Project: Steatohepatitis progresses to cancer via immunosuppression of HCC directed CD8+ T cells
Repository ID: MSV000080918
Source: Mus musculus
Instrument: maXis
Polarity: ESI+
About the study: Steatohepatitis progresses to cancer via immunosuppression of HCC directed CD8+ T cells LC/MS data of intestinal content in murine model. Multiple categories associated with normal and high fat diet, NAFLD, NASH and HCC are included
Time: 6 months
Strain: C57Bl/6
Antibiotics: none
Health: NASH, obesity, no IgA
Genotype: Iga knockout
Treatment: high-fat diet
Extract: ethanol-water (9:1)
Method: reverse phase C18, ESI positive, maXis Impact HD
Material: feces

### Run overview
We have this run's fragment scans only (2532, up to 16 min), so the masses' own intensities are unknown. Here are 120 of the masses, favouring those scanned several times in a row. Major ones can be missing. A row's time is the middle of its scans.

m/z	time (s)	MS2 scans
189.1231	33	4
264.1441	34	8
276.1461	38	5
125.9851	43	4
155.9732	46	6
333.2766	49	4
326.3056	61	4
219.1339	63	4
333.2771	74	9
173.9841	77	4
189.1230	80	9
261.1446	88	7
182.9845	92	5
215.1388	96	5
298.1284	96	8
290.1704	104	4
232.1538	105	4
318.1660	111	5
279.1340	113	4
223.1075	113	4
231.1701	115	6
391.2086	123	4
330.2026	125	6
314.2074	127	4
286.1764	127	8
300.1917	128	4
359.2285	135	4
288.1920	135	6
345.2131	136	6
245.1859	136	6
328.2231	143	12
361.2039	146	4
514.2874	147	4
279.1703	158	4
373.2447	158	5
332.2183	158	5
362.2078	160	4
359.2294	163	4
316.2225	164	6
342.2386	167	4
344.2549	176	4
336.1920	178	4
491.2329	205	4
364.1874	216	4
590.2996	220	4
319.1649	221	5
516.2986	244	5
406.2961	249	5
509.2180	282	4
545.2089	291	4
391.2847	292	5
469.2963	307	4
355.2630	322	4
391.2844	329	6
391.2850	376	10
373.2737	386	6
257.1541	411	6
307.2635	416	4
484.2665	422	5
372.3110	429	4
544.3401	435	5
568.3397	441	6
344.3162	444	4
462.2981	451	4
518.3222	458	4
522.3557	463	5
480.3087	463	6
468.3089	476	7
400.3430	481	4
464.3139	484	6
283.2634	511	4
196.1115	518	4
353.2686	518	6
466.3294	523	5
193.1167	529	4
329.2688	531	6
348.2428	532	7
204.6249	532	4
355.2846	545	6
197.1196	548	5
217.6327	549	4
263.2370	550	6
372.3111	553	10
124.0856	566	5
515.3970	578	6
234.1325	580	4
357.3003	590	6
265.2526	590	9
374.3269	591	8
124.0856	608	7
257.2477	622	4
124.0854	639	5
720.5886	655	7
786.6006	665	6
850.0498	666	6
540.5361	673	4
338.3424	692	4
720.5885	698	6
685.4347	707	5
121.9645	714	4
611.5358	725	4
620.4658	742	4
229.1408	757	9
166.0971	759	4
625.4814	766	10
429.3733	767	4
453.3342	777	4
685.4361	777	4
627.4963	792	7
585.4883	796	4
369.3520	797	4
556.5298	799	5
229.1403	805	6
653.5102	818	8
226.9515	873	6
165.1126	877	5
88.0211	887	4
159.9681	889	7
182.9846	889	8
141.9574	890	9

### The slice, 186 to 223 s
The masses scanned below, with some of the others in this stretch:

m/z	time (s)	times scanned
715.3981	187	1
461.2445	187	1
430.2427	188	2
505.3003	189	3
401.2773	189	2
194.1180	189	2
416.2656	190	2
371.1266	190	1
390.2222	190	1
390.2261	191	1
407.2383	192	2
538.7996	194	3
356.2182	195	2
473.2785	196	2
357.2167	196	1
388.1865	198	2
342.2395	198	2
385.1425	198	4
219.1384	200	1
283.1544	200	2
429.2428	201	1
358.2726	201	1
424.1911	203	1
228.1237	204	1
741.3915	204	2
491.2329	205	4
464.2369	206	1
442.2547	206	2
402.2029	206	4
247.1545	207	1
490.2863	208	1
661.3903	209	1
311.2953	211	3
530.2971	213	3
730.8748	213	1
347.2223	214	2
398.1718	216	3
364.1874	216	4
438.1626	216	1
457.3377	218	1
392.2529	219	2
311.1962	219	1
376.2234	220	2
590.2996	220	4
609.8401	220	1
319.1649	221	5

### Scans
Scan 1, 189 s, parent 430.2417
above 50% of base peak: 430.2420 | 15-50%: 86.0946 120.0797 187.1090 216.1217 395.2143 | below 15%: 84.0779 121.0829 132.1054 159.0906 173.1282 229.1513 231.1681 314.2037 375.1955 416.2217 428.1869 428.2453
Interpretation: Tentative composition C21H36NO8+. A better scan would help confirm this. Some main peaks are unassigned, so the spectrum may be mixed.

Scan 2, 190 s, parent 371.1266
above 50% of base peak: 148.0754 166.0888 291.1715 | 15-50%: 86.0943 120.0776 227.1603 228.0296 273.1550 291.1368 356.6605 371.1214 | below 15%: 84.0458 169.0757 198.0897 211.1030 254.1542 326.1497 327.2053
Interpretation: Tentative composition C16H23N2O6S+. Another ion of the same compound would help confirm this.

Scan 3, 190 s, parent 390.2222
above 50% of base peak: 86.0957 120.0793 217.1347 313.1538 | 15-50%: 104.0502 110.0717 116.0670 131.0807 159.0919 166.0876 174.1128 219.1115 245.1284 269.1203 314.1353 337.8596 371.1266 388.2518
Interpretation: Fragments with one fitting formula: 131.0807 C5H11N2O2+, 86.0957 C5H12N+.

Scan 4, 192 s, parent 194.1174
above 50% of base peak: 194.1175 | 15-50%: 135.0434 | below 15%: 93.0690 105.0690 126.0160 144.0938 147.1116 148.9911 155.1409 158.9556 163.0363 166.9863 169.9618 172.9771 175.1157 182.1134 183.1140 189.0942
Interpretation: Tentative composition C11H16NO2+.

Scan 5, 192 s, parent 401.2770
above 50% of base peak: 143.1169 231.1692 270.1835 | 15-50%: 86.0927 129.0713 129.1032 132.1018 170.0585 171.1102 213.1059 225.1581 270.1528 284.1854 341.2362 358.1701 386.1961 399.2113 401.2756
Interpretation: Tentative composition C19H37N4O5+. A better scan would help confirm this.

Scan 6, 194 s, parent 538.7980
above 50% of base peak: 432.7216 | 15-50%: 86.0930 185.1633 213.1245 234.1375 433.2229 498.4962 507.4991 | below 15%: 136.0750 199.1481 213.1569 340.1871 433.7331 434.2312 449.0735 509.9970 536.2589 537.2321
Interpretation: Fragments with one fitting formula: 136.0750 C8H10NO+.

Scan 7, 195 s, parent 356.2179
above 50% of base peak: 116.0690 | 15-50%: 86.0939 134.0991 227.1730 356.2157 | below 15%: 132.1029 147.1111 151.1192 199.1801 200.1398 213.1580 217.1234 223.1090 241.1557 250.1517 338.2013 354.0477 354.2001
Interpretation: Tentative composition C17H30N3O5+. A better scan would help confirm this.

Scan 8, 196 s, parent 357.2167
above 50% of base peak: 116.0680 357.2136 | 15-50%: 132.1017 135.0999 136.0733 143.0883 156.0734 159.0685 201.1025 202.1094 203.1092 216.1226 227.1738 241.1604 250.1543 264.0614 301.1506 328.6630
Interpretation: Fragments with one fitting formula: 132.1017 C6H14NO2+.

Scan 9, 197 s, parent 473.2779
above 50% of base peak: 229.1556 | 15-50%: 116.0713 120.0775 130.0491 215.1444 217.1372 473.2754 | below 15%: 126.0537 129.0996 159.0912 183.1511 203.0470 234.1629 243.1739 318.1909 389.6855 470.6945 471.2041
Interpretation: Tentative composition C25H37N4O5+. A better scan would help confirm this.
Peaks: 473.2754 C25H37N4O5+ (precursor) | 318.1909 C18H26N2O3+• | 243.1739 C17H23O+ | 229.1556 C14H19N3+• | 159.0912 C10H11N2+ | 130.0491 C5H8NO3+ | 126.0537 C6H8NO2+
Candidates for C25H36N4O5 [M+H]+, with the chance of each: CCC(C)C(NC(=O)C1CCCN1C(=O)C(Cc1ccccc1)NC(=O)C1CCCN1)C(=O)O (in silico): 12% | other: 88%

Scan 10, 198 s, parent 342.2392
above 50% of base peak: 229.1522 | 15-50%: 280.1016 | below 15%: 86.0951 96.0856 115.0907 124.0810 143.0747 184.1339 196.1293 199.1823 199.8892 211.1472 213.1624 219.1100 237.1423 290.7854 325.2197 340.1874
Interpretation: Ion formula C17H32N3O4+; adduct and structure open. A better scan would help confirm this. Some main peaks are unassigned, so the spectrum may be mixed.

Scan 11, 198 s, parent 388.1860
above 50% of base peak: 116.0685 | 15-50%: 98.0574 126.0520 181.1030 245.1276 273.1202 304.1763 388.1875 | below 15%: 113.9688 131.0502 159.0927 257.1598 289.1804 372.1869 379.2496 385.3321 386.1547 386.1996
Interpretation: Tentative composition C20H26N3O5+.

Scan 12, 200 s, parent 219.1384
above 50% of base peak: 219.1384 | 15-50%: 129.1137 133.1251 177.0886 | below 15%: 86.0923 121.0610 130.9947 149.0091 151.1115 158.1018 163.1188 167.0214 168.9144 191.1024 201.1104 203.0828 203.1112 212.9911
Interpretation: Ion formula C14H19O2+; adduct and structure open. A better scan would help confirm this. Some main peaks are unassigned, so the spectrum may be mixed.

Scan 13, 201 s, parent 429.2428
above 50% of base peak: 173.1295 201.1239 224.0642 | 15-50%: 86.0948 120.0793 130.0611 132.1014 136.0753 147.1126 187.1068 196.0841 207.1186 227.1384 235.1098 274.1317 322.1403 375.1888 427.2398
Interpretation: Fragments with one fitting formula: 136.0753 C8H10NO+, 132.1014 C6H14NO2+.

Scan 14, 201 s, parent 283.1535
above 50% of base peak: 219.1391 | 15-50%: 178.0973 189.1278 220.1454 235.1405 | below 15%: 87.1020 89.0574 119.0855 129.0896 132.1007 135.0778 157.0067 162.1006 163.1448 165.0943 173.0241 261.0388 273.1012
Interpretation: Tentative composition C15H23O5+.

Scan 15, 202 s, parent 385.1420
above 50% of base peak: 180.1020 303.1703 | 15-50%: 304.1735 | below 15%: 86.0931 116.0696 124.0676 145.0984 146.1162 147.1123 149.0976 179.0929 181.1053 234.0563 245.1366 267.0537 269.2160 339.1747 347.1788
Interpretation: Fragments with one fitting formula: 147.1123 C6H15N2O2+, 116.0696 C5H10NO2+.

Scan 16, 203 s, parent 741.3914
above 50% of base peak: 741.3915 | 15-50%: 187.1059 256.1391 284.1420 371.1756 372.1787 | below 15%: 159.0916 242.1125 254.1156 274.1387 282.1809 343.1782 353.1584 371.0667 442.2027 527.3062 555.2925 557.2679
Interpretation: C36H53N8O9+; most likely C36H52N8O9 as [M+H]+. No structure assigned. Class: Polypeptides. A better scan would help confirm this.
Peaks: 741.3915 C36H53N8O9+ (precursor) | 442.2027 C17H28N7O7+ | 343.1782 C23H23N2O+ | 284.1420 C21H18N+ | 282.1809 C14H24N3O3+ | 254.1156 C16H16NO2+ | 242.1125 C10H16N3O4+ | 159.0916 C10H11N2+

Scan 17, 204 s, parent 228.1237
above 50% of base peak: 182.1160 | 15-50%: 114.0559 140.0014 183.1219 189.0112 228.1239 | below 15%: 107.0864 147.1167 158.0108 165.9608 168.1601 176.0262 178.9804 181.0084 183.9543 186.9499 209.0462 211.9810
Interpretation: Ion formula C11H18NO4+; adduct and structure open. A better scan would help confirm this.

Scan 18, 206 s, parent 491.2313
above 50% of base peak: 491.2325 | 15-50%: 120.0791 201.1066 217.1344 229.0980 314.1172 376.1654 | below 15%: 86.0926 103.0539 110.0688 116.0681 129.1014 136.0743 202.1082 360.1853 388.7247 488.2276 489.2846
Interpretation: Tentative composition C24H35N4O5S+. A better scan would help confirm this.

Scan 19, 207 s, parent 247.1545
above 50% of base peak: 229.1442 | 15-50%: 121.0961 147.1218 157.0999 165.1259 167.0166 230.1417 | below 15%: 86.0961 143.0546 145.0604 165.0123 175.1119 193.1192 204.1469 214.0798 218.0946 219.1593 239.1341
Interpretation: Tentative composition C12H23O5+. A better scan would help confirm this.

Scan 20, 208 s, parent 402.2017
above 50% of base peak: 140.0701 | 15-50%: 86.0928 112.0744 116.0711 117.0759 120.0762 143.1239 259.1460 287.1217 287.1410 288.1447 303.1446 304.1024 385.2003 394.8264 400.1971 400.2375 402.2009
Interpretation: Tentative composition C21H28N3O5+.
Peaks: 402.2009 C21H28N3O5+ (precursor) | 303.1446 C17H21NO4+• | 288.1447 C16H20N2O3+• | 287.1410 C19H17N3+• | 259.1460 C20H19+ | 140.0701 C7H10NO2+ | 120.0762 C3H10N3O2+ | 116.0711 C5H10NO2+ | 112.0744 C6H10NO+
Candidates for C21H27N3O5 [M+H]+, with the chance of each: CC(=O)N1CCCC1C(=O)NC(Cc1ccccc1)C(=O)N1CCCC1C(=O)O (in silico): 11% | other: 89%

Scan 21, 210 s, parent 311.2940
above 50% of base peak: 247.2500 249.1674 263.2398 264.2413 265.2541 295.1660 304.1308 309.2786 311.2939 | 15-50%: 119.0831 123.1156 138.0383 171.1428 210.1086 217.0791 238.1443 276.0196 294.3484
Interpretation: Tentative composition C20H39O2+. Some main peaks are unassigned, so the spectrum may be mixed.

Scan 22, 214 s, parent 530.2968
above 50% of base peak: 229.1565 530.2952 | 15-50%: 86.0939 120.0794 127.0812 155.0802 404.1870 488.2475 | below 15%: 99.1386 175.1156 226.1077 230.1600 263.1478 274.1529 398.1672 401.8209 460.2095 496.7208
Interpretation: Tentative composition C27H40N5O6+. A better scan would help confirm this.

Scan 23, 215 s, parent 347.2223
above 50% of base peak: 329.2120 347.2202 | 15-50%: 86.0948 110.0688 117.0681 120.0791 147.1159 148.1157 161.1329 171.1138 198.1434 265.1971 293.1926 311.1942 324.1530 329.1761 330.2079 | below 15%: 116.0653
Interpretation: Fragments with one fitting formula: 147.1159 C11H15+.

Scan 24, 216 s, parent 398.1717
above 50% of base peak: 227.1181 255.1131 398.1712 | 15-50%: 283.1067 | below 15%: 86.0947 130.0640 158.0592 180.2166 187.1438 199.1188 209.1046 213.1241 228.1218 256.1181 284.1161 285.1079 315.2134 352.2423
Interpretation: Tentative composition C21H24N3O5+. A better scan would help confirm this.

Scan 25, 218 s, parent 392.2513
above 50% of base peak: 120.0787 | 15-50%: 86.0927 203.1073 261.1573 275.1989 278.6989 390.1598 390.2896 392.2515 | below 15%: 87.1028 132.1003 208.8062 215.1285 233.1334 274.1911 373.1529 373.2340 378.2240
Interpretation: No annotation.

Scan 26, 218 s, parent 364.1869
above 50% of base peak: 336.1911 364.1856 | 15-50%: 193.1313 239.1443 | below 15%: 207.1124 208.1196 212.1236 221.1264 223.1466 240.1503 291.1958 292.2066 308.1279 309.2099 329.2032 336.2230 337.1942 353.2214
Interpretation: Ion formula C18H26N3O5+; adduct and structure open. A better scan would help confirm this.
Peaks: 364.1856 C18H26N3O5+ (precursor) | 336.1911 C17H26N3O4+ loss of CO | 223.1466 C17H19+ loss of CH7N3O5 | 212.1236 C6H18N3O5+ loss of C12H8 | 207.1124 C11H15N2O2+ loss of C7H11NO3

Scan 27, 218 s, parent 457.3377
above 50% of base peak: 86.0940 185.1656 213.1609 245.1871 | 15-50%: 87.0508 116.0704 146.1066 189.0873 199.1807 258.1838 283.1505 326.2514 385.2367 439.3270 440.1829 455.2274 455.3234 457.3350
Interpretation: Ion formula C23H45N4O5+; adduct and structure open. A better scan would help confirm this.

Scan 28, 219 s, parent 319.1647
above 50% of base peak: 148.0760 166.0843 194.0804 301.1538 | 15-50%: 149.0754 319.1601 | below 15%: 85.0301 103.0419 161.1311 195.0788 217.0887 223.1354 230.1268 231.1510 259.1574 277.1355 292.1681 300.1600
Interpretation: Tentative composition C17H23N2O4+.

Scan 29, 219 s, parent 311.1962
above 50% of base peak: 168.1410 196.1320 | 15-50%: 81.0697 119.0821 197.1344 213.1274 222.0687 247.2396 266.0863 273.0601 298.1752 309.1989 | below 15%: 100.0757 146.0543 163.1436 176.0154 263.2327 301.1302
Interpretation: C16H27N2O4+; most likely C16H26N2O4 as [M+H]+. No structure assigned. Some main peaks are unassigned, so the spectrum may be mixed.

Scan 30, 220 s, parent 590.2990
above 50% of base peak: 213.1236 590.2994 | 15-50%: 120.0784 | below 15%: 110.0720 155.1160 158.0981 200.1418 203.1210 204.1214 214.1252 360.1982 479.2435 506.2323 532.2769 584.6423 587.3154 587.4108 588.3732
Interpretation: Ion formula C29H44N5O6S+; adduct and structure open. A better scan would help confirm this.

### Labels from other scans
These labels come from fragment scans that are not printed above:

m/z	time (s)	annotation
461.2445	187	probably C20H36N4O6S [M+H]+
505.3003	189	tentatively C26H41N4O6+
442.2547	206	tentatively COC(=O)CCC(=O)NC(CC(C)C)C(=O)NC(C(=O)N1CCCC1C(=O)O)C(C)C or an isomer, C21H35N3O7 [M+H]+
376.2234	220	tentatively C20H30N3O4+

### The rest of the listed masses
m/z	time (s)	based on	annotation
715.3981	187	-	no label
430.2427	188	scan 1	tentatively C21H36NO8+ (the spectrum may be mixed)
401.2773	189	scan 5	tentatively C19H37N4O5+
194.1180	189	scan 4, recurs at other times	tentatively C11H16NO2+ (perhaps background, or a peak's tail)
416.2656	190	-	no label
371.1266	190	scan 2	tentatively C16H23N2O6S+
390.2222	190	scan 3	no label
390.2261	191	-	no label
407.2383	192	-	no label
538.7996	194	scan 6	no label
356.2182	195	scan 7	tentatively C17H30N3O5+
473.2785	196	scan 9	tentatively C25H37N4O5+
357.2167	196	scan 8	no label
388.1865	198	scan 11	tentatively C20H26N3O5+
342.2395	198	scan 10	probably C17H32N3O4+ (the spectrum may be mixed)
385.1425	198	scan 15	no label
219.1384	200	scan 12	probably C14H19O2+ (the spectrum may be mixed)
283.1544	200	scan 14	tentatively C15H23O5+
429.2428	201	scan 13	no label
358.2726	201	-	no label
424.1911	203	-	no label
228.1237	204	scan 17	probably C11H18NO4+
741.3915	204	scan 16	probably C36H52N8O9 [M+H]+
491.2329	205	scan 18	tentatively C24H35N4O5S+
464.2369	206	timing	probably [M+Na]+ of the molecule that gives 442.2547 (C21H35N3O7)
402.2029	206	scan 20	tentatively C21H28N3O5+
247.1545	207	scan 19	tentatively C12H23O5+
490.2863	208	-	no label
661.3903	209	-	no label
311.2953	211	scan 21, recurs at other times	tentatively C20H39O2+ (the spectrum may be mixed) (perhaps background, or a peak's tail)
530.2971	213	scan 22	tentatively C27H40N5O6+
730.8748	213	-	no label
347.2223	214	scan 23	no label
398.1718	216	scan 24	tentatively C21H24N3O5+
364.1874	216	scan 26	probably C18H26N3O5+
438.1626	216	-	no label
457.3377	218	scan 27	probably C23H45N4O5+
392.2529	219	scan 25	no label
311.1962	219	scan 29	probably C16H26N2O4 [M+H]+ (the spectrum may be mixed)
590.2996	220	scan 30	probably C29H44N5O6S+
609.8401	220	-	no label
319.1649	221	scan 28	tentatively C17H23N2O4+

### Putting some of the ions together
- At 206 s, 2 masses probably come from one molecule, tentatively COC(=O)CCC(=O)NC(CC(C)C)C(=O)NC(C(=O)N1CCCC1C(=O)O)C(C)C or an isomer (C21H35N3O7): 442.2547 [M+H]+ and 464.2369 [M+Na]+.